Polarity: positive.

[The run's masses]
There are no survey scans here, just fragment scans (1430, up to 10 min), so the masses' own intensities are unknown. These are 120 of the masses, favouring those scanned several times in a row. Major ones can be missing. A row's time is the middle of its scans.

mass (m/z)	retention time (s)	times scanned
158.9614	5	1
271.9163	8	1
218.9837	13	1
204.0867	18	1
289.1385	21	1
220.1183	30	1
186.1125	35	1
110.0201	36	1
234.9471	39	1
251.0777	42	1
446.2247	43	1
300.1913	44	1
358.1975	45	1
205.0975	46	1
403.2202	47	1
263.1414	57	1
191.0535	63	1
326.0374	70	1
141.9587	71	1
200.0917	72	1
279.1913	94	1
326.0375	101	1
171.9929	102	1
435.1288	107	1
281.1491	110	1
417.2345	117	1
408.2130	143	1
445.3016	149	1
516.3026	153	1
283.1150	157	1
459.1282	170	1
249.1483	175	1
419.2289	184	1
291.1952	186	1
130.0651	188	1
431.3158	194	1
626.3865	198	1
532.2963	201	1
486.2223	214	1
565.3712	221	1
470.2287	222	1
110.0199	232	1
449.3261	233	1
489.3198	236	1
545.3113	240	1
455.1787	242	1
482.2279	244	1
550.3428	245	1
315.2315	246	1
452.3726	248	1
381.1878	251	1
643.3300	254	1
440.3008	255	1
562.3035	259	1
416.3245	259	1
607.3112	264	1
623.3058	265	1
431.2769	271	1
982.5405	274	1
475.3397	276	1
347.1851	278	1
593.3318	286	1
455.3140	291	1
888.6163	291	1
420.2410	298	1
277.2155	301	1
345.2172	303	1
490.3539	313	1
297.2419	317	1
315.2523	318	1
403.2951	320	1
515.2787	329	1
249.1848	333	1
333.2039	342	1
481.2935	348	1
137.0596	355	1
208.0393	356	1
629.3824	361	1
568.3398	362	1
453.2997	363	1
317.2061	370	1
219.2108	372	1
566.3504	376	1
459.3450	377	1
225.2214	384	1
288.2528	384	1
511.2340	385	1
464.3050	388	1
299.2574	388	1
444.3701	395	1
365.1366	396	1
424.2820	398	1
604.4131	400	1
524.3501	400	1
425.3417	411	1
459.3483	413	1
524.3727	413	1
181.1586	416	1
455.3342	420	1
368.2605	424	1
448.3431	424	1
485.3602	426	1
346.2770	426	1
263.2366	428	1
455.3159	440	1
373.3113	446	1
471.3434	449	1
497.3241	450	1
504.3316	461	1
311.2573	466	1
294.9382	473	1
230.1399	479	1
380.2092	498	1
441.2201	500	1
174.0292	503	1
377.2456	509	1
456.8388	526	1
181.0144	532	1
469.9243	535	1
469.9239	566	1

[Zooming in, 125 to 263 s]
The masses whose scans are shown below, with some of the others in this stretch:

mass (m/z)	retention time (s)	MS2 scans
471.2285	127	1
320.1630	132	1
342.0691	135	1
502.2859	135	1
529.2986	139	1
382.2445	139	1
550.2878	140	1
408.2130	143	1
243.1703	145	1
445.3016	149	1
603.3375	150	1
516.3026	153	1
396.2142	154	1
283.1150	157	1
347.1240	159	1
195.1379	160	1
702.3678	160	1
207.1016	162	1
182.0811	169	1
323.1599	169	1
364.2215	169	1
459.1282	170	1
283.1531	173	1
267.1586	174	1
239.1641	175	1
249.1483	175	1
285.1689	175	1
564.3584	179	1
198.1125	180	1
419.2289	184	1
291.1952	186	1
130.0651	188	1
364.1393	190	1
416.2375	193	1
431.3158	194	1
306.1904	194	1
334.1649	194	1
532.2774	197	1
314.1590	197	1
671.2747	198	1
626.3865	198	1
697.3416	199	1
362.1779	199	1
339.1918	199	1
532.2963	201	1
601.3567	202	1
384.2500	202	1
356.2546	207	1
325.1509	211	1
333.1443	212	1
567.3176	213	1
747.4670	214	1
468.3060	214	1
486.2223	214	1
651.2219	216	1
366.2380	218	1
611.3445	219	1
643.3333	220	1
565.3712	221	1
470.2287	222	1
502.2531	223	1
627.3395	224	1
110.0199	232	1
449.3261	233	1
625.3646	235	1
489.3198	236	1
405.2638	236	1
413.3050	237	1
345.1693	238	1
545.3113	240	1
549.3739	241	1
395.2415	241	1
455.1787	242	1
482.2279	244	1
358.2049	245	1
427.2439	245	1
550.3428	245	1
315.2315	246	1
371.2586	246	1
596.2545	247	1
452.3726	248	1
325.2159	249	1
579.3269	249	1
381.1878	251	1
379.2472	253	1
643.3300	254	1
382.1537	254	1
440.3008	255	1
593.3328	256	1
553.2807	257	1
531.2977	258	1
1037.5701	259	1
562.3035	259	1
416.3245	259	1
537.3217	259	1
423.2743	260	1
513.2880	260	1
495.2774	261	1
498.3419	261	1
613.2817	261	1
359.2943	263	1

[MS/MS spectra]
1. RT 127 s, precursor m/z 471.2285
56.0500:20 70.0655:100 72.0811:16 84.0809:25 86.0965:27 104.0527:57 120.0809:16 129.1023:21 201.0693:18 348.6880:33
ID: Fragments with one fitting formula: 120.0809 C8H10N+, 86.0965 C5H12N+, 84.0809 C5H10N+, 72.0811 C4H10N+, 70.0655 C4H8N+, 56.0500 C3H6N+. Possible markers: 120.0809 (phenylalanine immonium), 86.0965 (leucine or isoleucine immonium), 84.0809 (lysine or pipecolate immonium). Formula: undetermined. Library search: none.

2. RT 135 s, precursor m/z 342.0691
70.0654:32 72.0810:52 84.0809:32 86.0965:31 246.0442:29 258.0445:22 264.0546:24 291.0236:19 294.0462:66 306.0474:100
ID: Losses from the precursor: 2 H2O to 306.0474. Fragments with one fitting formula: 86.0965 C5H12N+, 84.0809 C5H10N+, 72.0810 C4H10N+, 70.0654 C4H8N+. Possible markers: 86.0965 (leucine or isoleucine immonium), 84.0809 (lysine or pipecolate immonium), 70.0654 (proline immonium). Formula: undetermined. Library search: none.

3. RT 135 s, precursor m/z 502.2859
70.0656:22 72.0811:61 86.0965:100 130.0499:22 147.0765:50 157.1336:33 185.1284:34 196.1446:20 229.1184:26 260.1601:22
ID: Likely formula C22H39N5O8 ([M+H]+, ion C22H40N5O8+). Likely class: Carboxylic acids and derivatives.
Peaks: 70.0656 C4H8N+ | 72.0811 C4H10N+ | 86.0965 C5H12N+ | 130.0499 C5H8NO3+ | 147.0765 C5H11N2O3+ | 157.1336 C8H17N2O+ | 185.1284 C9H17N2O2+ | 196.1446 C10H18N3O+ | 229.1184 C10H17N2O4+ | 260.1601 C11H22N3O4+

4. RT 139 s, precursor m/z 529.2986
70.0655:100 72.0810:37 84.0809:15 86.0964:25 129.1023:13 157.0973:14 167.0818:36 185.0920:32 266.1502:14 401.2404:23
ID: Likely formula C23H40N6O8 ([M+H]+, ion C23H41N6O8+).
Peaks: 70.0655 C4H8N+ | 72.0810 C4H10N+ | 84.0809 C5H10N+ | 86.0964 C5H12N+ | 129.1023 C6H13N2O+ | 157.0973 C7H13N2O2+ | 167.0818 C8H11N2O2+ | 185.0920 C8H13N2O3+ | 266.1502 C13H20N3O3+ | 401.2404 C18H33N4O6+

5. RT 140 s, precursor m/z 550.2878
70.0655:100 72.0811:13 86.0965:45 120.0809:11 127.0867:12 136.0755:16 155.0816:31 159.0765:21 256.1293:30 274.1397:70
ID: Likely formula C26H39N5O8 ([M+H]+, ion C26H40N5O8+). Likely class: Polypeptides.
Peaks: 70.0655 C4H8N+ | 72.0811 C4H10N+ | 86.0965 C5H12N+ | 120.0809 C8H10N+ | 127.0867 C6H11N2O+ | 136.0755 C8H10NO+ | 155.0816 C7H11N2O2+ | 159.0765 C6H11N2O3+ | 256.1293 C11H18N3O4+ | 274.1397 C11H20N3O5+
Structure candidates for C26H39N5O8 [M+H]+, most likely first: CC(C)CC(N)C(=O)NC(Cc1ccc(O)cc1)C(=O)N1CCCC1C(=O)NCC(=O)NC(C(=O)O)C(C)O (in silico): 11% | CC(C)CC(NC(=O)C(Cc1ccc(O)cc1)NC(=O)C1CCCN1C(=O)C(N)CO)C(=O)NC(C)C(=O)O: 4% | not listed: 85%

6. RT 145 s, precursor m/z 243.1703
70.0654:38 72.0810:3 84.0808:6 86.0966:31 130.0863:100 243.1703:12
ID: Likely formula C12H22N2O3 ([M+H]+, ion C12H23N2O3+). Likely class: Carboxylic acids and derivatives.
Peaks: 70.0654 C4H8N+ | 84.0808 C5H10N+ | 86.0966 C5H12N+ | 130.0863 C6H12NO2+ | 243.1703 C12H23N2O3+ precursor

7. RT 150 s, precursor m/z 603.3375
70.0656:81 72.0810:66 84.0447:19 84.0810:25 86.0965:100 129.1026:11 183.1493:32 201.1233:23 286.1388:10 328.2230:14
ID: Ion formula probably C26H47N6O10+. Another ion of the same compound would help confirm this.
Peaks: 70.0656 C4H8N+ | 72.0810 C4H10N+ | 84.0447 C4H6NO+ | 84.0810 C5H10N+ | 86.0965 C5H12N+ | 129.1026 C6H13N2O+ | 183.1493 C10H19N2O+ | 201.1233 C9H17N2O3+ | 328.2230 C16H30N3O4+

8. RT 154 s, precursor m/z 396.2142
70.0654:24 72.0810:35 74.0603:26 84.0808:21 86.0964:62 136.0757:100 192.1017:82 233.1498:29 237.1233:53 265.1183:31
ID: Likely formula C19H29N3O6 ([M+H]+, ion C19H30N3O6+).
Peaks: 70.0654 C4H8N+ | 72.0810 C4H10N+ | 74.0603 C3H8NO+ | 84.0808 C5H10N+ | 86.0964 C5H12N+ | 136.0757 C8H10NO+ | 192.1017 C11H14NO2+ | 233.1498 C10H21N2O4+ | 237.1233 C12H17N2O3+ | 265.1183 C13H17N2O4+

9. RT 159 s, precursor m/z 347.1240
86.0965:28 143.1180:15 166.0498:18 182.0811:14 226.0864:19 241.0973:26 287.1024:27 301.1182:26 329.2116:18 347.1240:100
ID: Likely formula C17H18N2O6 ([M+H]+, ion C17H19N2O6+).
Peaks: 86.0965 C5H12N+ | 166.0498 C8H8NO3+ | 182.0811 C9H12NO3+ | 226.0864 C14H12NO2+ | 241.0973 C14H13N2O2+ | 287.1024 C15H15N2O4+ loss of C2H4O2 | 301.1182 C16H17N2O4+ loss of CH2O2 | 347.1240 C17H19N2O6+ precursor

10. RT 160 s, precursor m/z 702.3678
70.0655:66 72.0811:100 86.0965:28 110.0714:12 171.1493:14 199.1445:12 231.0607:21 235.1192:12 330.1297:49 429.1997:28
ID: Fragments with one fitting formula: 86.0965 C5H12N+, 72.0811 C4H10N+, 70.0655 C4H8N+. Possible markers: 86.0965 (leucine or isoleucine immonium), 70.0655 (proline immonium). Formula: undetermined. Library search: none.

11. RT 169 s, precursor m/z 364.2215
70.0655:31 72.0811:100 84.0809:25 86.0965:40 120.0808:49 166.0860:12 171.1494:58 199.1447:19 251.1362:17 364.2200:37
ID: Likely formula C19H29N3O4 ([M+H]+, ion C19H30N3O4+). Likely class: Polypeptides.
Peaks: 70.0655 C4H8N+ | 72.0811 C4H10N+ | 84.0809 C5H10N+ | 86.0965 C5H12N+ | 120.0808 C8H10N+ | 166.0860 C9H12NO2+ | 171.1494 C9H19N2O+ | 199.1447 C10H19N2O2+ | 364.2200 C19H30N3O4+ precursor
Structure candidates for C19H29N3O4 [M+H]+, most likely first: Val-Val-Phe, CC(C)C(N)C(=O)NC(C(=O)NC(Cc1ccccc1)C(=O)O)C(C)C: 18% | not listed: 82%

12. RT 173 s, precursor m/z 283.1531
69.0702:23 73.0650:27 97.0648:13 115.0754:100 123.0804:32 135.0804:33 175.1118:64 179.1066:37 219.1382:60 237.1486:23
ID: Ion formula C15H23O5+; adduct and structure open.
Peaks: 69.0702 C5H9+ | 73.0650 C4H9O+ | 97.0648 C6H9O+ | 115.0754 C6H11O2+ | 123.0804 C8H11O+ | 135.0804 C9H11O+ | 175.1118 C12H15O+ | 179.1066 C11H15O2+ | 219.1382 C14H19O2+ loss of CH2O2 + H2O | 237.1486 C14H21O3+ loss of CH2O2

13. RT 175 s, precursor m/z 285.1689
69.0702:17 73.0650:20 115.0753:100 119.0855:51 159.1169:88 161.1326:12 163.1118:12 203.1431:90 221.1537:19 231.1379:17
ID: Ion formula C15H25O5+; adduct and structure open.
Peaks: 69.0702 C5H9+ | 73.0650 C4H9O+ | 115.0753 C6H11O2+ | 119.0855 C9H11+ | 159.1169 C12H15+ | 161.1326 C12H17+ | 163.1118 C11H15O+ | 203.1431 C14H19O+ | 221.1537 C14H21O2+ loss of CH2O2 + H2O | 231.1379 C15H19O2+ loss of 3 H2O

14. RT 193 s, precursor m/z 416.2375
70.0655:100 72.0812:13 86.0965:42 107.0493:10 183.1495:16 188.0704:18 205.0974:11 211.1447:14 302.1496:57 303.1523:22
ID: Ion formula probably C22H31N4O4+. The selected precursor is its M+1 isotope peak.

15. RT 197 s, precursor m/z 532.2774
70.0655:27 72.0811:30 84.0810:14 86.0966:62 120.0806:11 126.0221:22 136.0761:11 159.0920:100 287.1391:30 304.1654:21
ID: Ion formula probably C26H38N5O7+.
Peaks: 70.0655 C4H8N+ | 72.0811 C4H10N+ | 84.0810 C5H10N+ | 86.0966 C5H12N+ | 120.0806 C8H10N+ | 136.0761 C8H10NO+ | 159.0920 C10H11N2+ | 287.1391 C16H19N2O3+ | 304.1654 C16H22N3O3+

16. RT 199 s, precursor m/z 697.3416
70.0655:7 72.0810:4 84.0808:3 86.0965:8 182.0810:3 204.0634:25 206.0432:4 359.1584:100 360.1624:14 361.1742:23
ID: Fragments with one fitting formula: 86.0965 C5H12N+, 70.0655 C4H8N+. Formula: undetermined. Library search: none.

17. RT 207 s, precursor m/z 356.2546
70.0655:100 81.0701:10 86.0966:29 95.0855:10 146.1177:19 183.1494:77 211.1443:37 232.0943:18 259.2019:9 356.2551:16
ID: Likely formula C18H33N3O4 ([M+H]+, ion C18H34N3O4+).
Peaks: 70.0655 C4H8N+ | 81.0701 C6H9+ | 86.0966 C5H12N+ | 95.0855 C7H11+ | 146.1177 C7H16NO2+ | 183.1494 C10H19N2O+ | 211.1443 C11H19N2O2+ | 259.2019 C13H27N2O3+ loss of C5H7NO | 356.2551 C18H34N3O4+ precursor

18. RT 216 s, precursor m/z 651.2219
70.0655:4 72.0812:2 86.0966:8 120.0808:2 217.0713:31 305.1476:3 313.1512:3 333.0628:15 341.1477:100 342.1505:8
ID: Fragments with one fitting formula: 86.0966 C5H12N+. Tentative formulas, best first: C24H40N2NaO17+ 0.13. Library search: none.

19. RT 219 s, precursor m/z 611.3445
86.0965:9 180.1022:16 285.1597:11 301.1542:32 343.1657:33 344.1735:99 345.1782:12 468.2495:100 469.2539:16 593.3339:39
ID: Likely formula C33H46N4O7 ([M+H]+, ion C33H47N4O7+). Likely class: Tetrapyrroles and derivatives.
Peaks: 86.0965 C5H12N+ | 180.1022 C10H14NO2+ | 285.1597 C17H21N2O2+ | 301.1542 C17H21N2O3+ | 343.1657 C19H23N2O4+ | 344.1735 C19H24N2O4+• | 468.2495 C26H34N3O5+ | 593.3339 C33H45N4O6+ loss of H2O

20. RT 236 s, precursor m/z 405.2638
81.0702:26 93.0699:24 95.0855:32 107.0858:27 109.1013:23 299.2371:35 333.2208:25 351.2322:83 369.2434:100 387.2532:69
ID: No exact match. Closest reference: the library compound, CC(CCC(=O)O)C1CCC2C3C(=O)C(O)C4CC(O)CCC4(C)C3CCC12C ([M+H]+ 407.2792), shifted by -2.0157 (-H2). So [M+H]+ of C24H36O5. The scaffold is a hypothesis.
Peaks: 81.0702 C6H9+ | 93.0699 C7H9+ | 95.0855 C7H11+ | 107.0858 C8H11+ | 109.1013 C8H13+ | 333.2208 C24H29O+ | 351.2322 C24H31O2+ loss of 3 H2O | 369.2434 C24H33O3+ loss of 2 H2O | 387.2532 C24H35O4+ loss of H2O

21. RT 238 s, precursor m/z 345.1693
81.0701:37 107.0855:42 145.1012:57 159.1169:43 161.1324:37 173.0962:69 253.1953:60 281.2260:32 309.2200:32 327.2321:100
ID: Ion formula C20H25O5+; adduct and structure open.
Peaks: 81.0701 C6H9+ | 107.0855 C8H11+ | 145.1012 C11H13+ | 159.1169 C12H15+ | 161.1324 C12H17+ | 173.0962 C12H13O+

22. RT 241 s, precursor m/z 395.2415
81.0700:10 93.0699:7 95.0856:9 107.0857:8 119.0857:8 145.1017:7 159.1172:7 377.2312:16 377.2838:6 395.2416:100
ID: Level 4: C22H35O6+.
Peaks: 81.0700 C6H9+ | 93.0699 C7H9+ | 95.0856 C7H11+ | 107.0857 C8H11+ | 119.0857 C9H11+ | 145.1017 C11H13+ | 159.1172 C12H15+ | 377.2312 C22H33O5+ loss of H2O | 395.2416 C22H35O6+ precursor

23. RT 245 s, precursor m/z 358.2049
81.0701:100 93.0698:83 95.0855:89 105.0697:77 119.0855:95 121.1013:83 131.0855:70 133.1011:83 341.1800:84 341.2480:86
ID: The ion is best explained as C18H32NO4S+.
Peaks: 81.0701 C6H9+ | 93.0698 C7H9+ | 95.0855 C7H11+ | 105.0697 C8H9+ | 119.0855 C9H11+ | 121.1013 C9H13+ | 131.0855 C10H11+ | 133.1011 C10H13+ | 341.1800 C18H29O4S+ loss of NH3

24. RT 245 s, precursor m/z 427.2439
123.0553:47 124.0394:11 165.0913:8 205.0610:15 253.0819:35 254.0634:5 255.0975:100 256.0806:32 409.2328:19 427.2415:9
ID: Formula C21H34N2O7 ([M+H]+), rings plus double bonds: 6. No structure assigned.
Peaks: 123.0553 C6H7N2O+ | 124.0394 C6H6NO2+ | 165.0913 C10H13O2+ | 205.0610 C10H9N2O3+ | 253.0819 C11H13N2O5+ | 255.0975 C11H15N2O5+ | 256.0806 C11H14NO6+ | 409.2328 C21H33N2O6+ loss of H2O | 427.2415 C21H35N2O7+ precursor

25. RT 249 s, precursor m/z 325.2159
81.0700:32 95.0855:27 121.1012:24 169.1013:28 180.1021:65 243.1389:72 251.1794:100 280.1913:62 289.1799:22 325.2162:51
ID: Ion formula C22H29O2+; adduct and structure open.
Peaks: 81.0700 C6H9+ | 95.0855 C7H11+ | 121.1012 C9H13+ | 169.1013 C13H13+ | 243.1389 C16H19O2+ loss of C6H10 | 251.1794 C19H23+ loss of C3H6O2 | 325.2162 C22H29O2+ precursor

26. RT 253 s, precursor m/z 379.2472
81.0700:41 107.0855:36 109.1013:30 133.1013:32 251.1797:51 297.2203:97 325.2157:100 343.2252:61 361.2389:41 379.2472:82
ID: Likely formula C22H34O5 ([M+H]+, ion C22H35O5+). Likely class: Steroids and steroid derivatives.
Peaks: 81.0700 C6H9+ | 107.0855 C8H11+ | 109.1013 C8H13+ | 133.1013 C10H13+ | 251.1797 C19H23+ | 297.2203 C21H29O+ | 325.2157 C22H29O2+ loss of 3 H2O | 343.2252 C22H31O3+ loss of 2 H2O | 361.2389 C22H33O4+ loss of H2O | 379.2472 C22H35O5+ precursor

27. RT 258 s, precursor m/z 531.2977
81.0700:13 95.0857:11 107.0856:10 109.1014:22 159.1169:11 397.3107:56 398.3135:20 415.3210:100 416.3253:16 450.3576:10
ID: Ion formula C27H47O8S+; adduct and structure open.

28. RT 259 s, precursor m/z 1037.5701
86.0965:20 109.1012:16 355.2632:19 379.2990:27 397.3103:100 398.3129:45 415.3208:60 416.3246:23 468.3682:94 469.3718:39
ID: Fragments with one fitting formula: 109.1012 C8H13+, 86.0965 C5H12N+. Possible markers: 86.0965 (leucine or isoleucine immonium). Formula: undetermined. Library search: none.

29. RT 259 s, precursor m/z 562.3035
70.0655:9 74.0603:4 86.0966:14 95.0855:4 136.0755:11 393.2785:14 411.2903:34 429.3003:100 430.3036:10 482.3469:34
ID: Ion formula probably C27H48NO9S+. A better scan would help confirm this.

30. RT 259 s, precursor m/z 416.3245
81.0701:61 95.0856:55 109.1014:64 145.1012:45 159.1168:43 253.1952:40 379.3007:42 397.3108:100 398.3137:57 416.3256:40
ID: Losses from the precursor: H2O to 398.3137. Fragments with one fitting formula: 159.1168 C12H15+, 145.1012 C11H13+, 109.1014 C8H13+, 95.0856 C7H11+, 81.0701 C6H9+. Formula: undetermined. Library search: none.

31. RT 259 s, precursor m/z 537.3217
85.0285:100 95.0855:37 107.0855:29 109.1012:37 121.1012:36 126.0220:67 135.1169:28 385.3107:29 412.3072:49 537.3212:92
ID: Likely formula C25H48N2O8S ([M+H]+, ion C25H49N2O8S+). A better scan would help confirm this.
Peaks: 85.0285 C4H5O2+ | 95.0855 C7H11+ | 107.0855 C8H11+ | 109.1012 C8H13+ | 121.1012 C9H13+ | 126.0220 C2H8NO3S+ | 135.1169 C10H15+ | 412.3072 C23H42NO5+ | 537.3212 C25H49N2O8S+ precursor
Structure candidates for C25H48N2O8S [M+H]+, most likely first: C[N+](C)(C)CC(CC(=O)[O-])OC(=O)CCCCCCCCCCCCCCC(=O)NCCS(=O)(=O)O (in silico): 17% | not listed: 83%

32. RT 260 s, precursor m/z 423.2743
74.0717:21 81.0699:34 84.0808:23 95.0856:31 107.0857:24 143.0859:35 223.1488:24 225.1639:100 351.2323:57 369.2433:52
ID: Losses from the precursor: 3 H2O to 369.2433. Fragments with one fitting formula: 143.0859 C11H11+, 107.0857 C8H11+, 95.0856 C7H11+, 84.0808 C5H10N+, 81.0699 C6H9+, 74.0717 C2H8N3+. Possible markers: 84.0808 (lysine or pipecolate immonium). Formula: undetermined. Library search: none.

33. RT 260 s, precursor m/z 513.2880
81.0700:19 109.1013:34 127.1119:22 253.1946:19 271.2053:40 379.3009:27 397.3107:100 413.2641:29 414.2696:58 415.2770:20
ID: Fragments with one fitting formula: 127.1119 C8H15O+, 109.1013 C8H13+, 81.0700 C6H9+. Formula: undetermined. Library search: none.

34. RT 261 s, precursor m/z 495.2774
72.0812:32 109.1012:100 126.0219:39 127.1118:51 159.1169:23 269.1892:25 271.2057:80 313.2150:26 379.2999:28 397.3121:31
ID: Fragments with one fitting formula: 159.1169 C12H15+, 109.1012 C8H13+, 72.0812 C4H10N+. Tentative formulas, best first: C30H40ClN2O2+ 0.11. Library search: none.

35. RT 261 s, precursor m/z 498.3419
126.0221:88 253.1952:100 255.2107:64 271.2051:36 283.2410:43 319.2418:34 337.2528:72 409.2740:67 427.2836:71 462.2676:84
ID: Likely formula C27H44O7 ([M+NH4]+, ion C27H48NO7+). Likely class: Steroids and steroid derivatives.
Peaks: 253.1952 C19H25+ | 255.2107 C19H27+ | 271.2051 C19H27O+ | 319.2418 C24H31+ | 337.2528 C24H33O+ | 409.2740 C27H37O3+ | 427.2836 C27H39O4+

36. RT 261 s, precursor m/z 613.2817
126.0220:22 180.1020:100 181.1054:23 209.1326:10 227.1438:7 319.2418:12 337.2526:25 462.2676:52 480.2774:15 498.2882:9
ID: [M+NH4]+ of C26H45NO10S2; a weak lead is 3-Sulfocholyltaurine, CC(CCC(=O)NCCS(=O)(=O)O)C1CCC2C3C(O)CC4CC(OS(=O)(=O)O)CCC4(C)C3CC(O)C12C or something close to it. Likely class: Steroids and steroid derivatives.
Peaks: 126.0220 C2H8NO3S+ | 180.1020 C10H14NO2+ | 227.1438 C16H19O+ | 462.2676 C22H40NO9+
Structure candidates for C26H45NO10S2 [M+NH4]+, most likely first: 3-Sulfocholyltaurine, CC(CCC(=O)NCCS(=O)(=O)O)C1CCC2C3C(O)CC4CC(OS(=O)(=O)O)CCC4(C)C3CC(O)C12C: 13% | CC(CCC(=O)NCCS(=O)(=O)O)C1CCC2C3C(OS(=O)(=O)O)CC4CC(O)CCC4(C)C3CC(O)C12C: 6% | CC(CCC(=O)NCCS(=O)(=O)O)C1CCC2C3C(OS(=O)(=O)O)C(O)C4CC(O)CCC4(C)C3CCC12C: 4% | not listed: 77%

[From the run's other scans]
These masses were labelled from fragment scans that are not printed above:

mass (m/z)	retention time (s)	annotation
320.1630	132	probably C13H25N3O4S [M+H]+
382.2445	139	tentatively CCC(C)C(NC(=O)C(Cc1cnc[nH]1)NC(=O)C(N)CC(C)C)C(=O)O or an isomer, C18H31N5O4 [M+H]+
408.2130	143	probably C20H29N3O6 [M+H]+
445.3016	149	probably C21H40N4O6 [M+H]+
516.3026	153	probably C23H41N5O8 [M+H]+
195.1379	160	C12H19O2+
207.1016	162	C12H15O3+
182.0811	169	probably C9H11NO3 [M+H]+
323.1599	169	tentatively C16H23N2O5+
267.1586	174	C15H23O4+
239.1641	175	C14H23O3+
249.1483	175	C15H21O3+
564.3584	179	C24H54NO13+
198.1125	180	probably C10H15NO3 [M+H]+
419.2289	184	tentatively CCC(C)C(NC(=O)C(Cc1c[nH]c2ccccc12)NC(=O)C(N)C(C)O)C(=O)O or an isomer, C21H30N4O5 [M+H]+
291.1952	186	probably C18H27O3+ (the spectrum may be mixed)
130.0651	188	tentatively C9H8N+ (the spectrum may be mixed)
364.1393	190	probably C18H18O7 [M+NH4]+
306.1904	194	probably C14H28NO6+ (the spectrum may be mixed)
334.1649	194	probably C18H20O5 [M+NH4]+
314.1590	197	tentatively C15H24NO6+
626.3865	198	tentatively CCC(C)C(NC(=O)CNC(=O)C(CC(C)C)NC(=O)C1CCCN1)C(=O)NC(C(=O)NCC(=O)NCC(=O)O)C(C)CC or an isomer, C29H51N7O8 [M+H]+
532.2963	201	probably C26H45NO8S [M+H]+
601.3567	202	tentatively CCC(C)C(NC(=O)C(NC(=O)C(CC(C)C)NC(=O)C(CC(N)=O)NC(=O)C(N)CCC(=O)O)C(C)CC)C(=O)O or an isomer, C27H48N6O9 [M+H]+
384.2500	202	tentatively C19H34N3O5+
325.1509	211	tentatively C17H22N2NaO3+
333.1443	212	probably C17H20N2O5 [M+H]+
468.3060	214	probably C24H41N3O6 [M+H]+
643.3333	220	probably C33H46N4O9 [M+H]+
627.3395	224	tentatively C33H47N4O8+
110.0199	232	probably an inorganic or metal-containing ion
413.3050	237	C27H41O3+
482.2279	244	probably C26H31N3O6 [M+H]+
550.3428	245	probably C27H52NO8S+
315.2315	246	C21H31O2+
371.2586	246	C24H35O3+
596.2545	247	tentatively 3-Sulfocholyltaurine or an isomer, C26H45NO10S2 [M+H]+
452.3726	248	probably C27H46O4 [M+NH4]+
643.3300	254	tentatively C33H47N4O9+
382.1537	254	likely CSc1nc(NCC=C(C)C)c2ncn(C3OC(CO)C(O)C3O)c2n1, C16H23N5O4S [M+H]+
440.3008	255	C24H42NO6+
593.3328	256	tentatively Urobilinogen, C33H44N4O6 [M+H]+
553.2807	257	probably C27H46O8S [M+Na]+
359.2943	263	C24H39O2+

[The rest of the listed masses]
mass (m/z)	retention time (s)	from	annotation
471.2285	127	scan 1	unlabelled
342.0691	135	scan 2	unlabelled
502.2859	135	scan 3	probably C22H39N5O8 [M+H]+
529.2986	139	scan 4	probably C23H40N6O8 [M+H]+
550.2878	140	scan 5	probably C26H39N5O8 [M+H]+
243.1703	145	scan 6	probably C12H22N2O3 [M+H]+
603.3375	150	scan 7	tentatively C26H47N6O10+
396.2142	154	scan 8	probably C19H29N3O6 [M+H]+
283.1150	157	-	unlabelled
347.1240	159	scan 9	probably C17H18N2O6 [M+H]+
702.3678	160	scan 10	unlabelled
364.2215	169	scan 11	probably C19H29N3O4 [M+H]+
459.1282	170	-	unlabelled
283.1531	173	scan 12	C15H23O5+
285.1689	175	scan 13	C15H25O5+
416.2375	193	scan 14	perhaps an isotope peak of C22H31N4O4+
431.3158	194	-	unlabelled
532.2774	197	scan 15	tentatively C26H38N5O7+
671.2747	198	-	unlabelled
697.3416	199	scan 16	unlabelled
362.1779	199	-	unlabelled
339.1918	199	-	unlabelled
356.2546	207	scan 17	probably C18H33N3O4 [M+H]+
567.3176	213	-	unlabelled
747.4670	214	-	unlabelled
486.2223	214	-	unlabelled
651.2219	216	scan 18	unlabelled
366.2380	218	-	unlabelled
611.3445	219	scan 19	probably C33H46N4O7 [M+H]+
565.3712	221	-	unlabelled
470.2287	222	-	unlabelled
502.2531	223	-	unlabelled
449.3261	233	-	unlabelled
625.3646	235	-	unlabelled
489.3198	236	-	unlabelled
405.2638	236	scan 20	probably C24H36O5 [M+H]+
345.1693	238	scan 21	C20H25O5+
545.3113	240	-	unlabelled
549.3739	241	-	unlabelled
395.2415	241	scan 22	C22H35O6+
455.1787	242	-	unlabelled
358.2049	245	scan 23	C18H32NO4S+
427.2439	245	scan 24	probably C21H34N2O7 [M+H]+
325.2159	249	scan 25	C22H29O2+
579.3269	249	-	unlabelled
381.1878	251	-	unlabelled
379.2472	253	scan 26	probably C22H34O5 [M+H]+
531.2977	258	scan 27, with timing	probably [M+H]+ of the molecule that gives 553.2807 (C27H46O8S)
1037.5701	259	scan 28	unlabelled
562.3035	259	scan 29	tentatively C27H48NO9S+
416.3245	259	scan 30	unlabelled
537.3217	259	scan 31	probably C25H48N2O8S [M+H]+
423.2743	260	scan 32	unlabelled
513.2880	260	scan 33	unlabelled
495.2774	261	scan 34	unlabelled
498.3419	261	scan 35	probably C27H44O7 [M+NH4]+
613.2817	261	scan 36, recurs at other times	tentatively 3-Sulfocholyltaurine or an isomer, C26H45NO10S2 [M+NH4]+ (perhaps background, or a peak's tail)

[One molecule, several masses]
- At 257 s, 2 masses probably come from one molecule, C27H46O8S: 553.2807 [M+Na]+ and 531.2977 [M+H]+.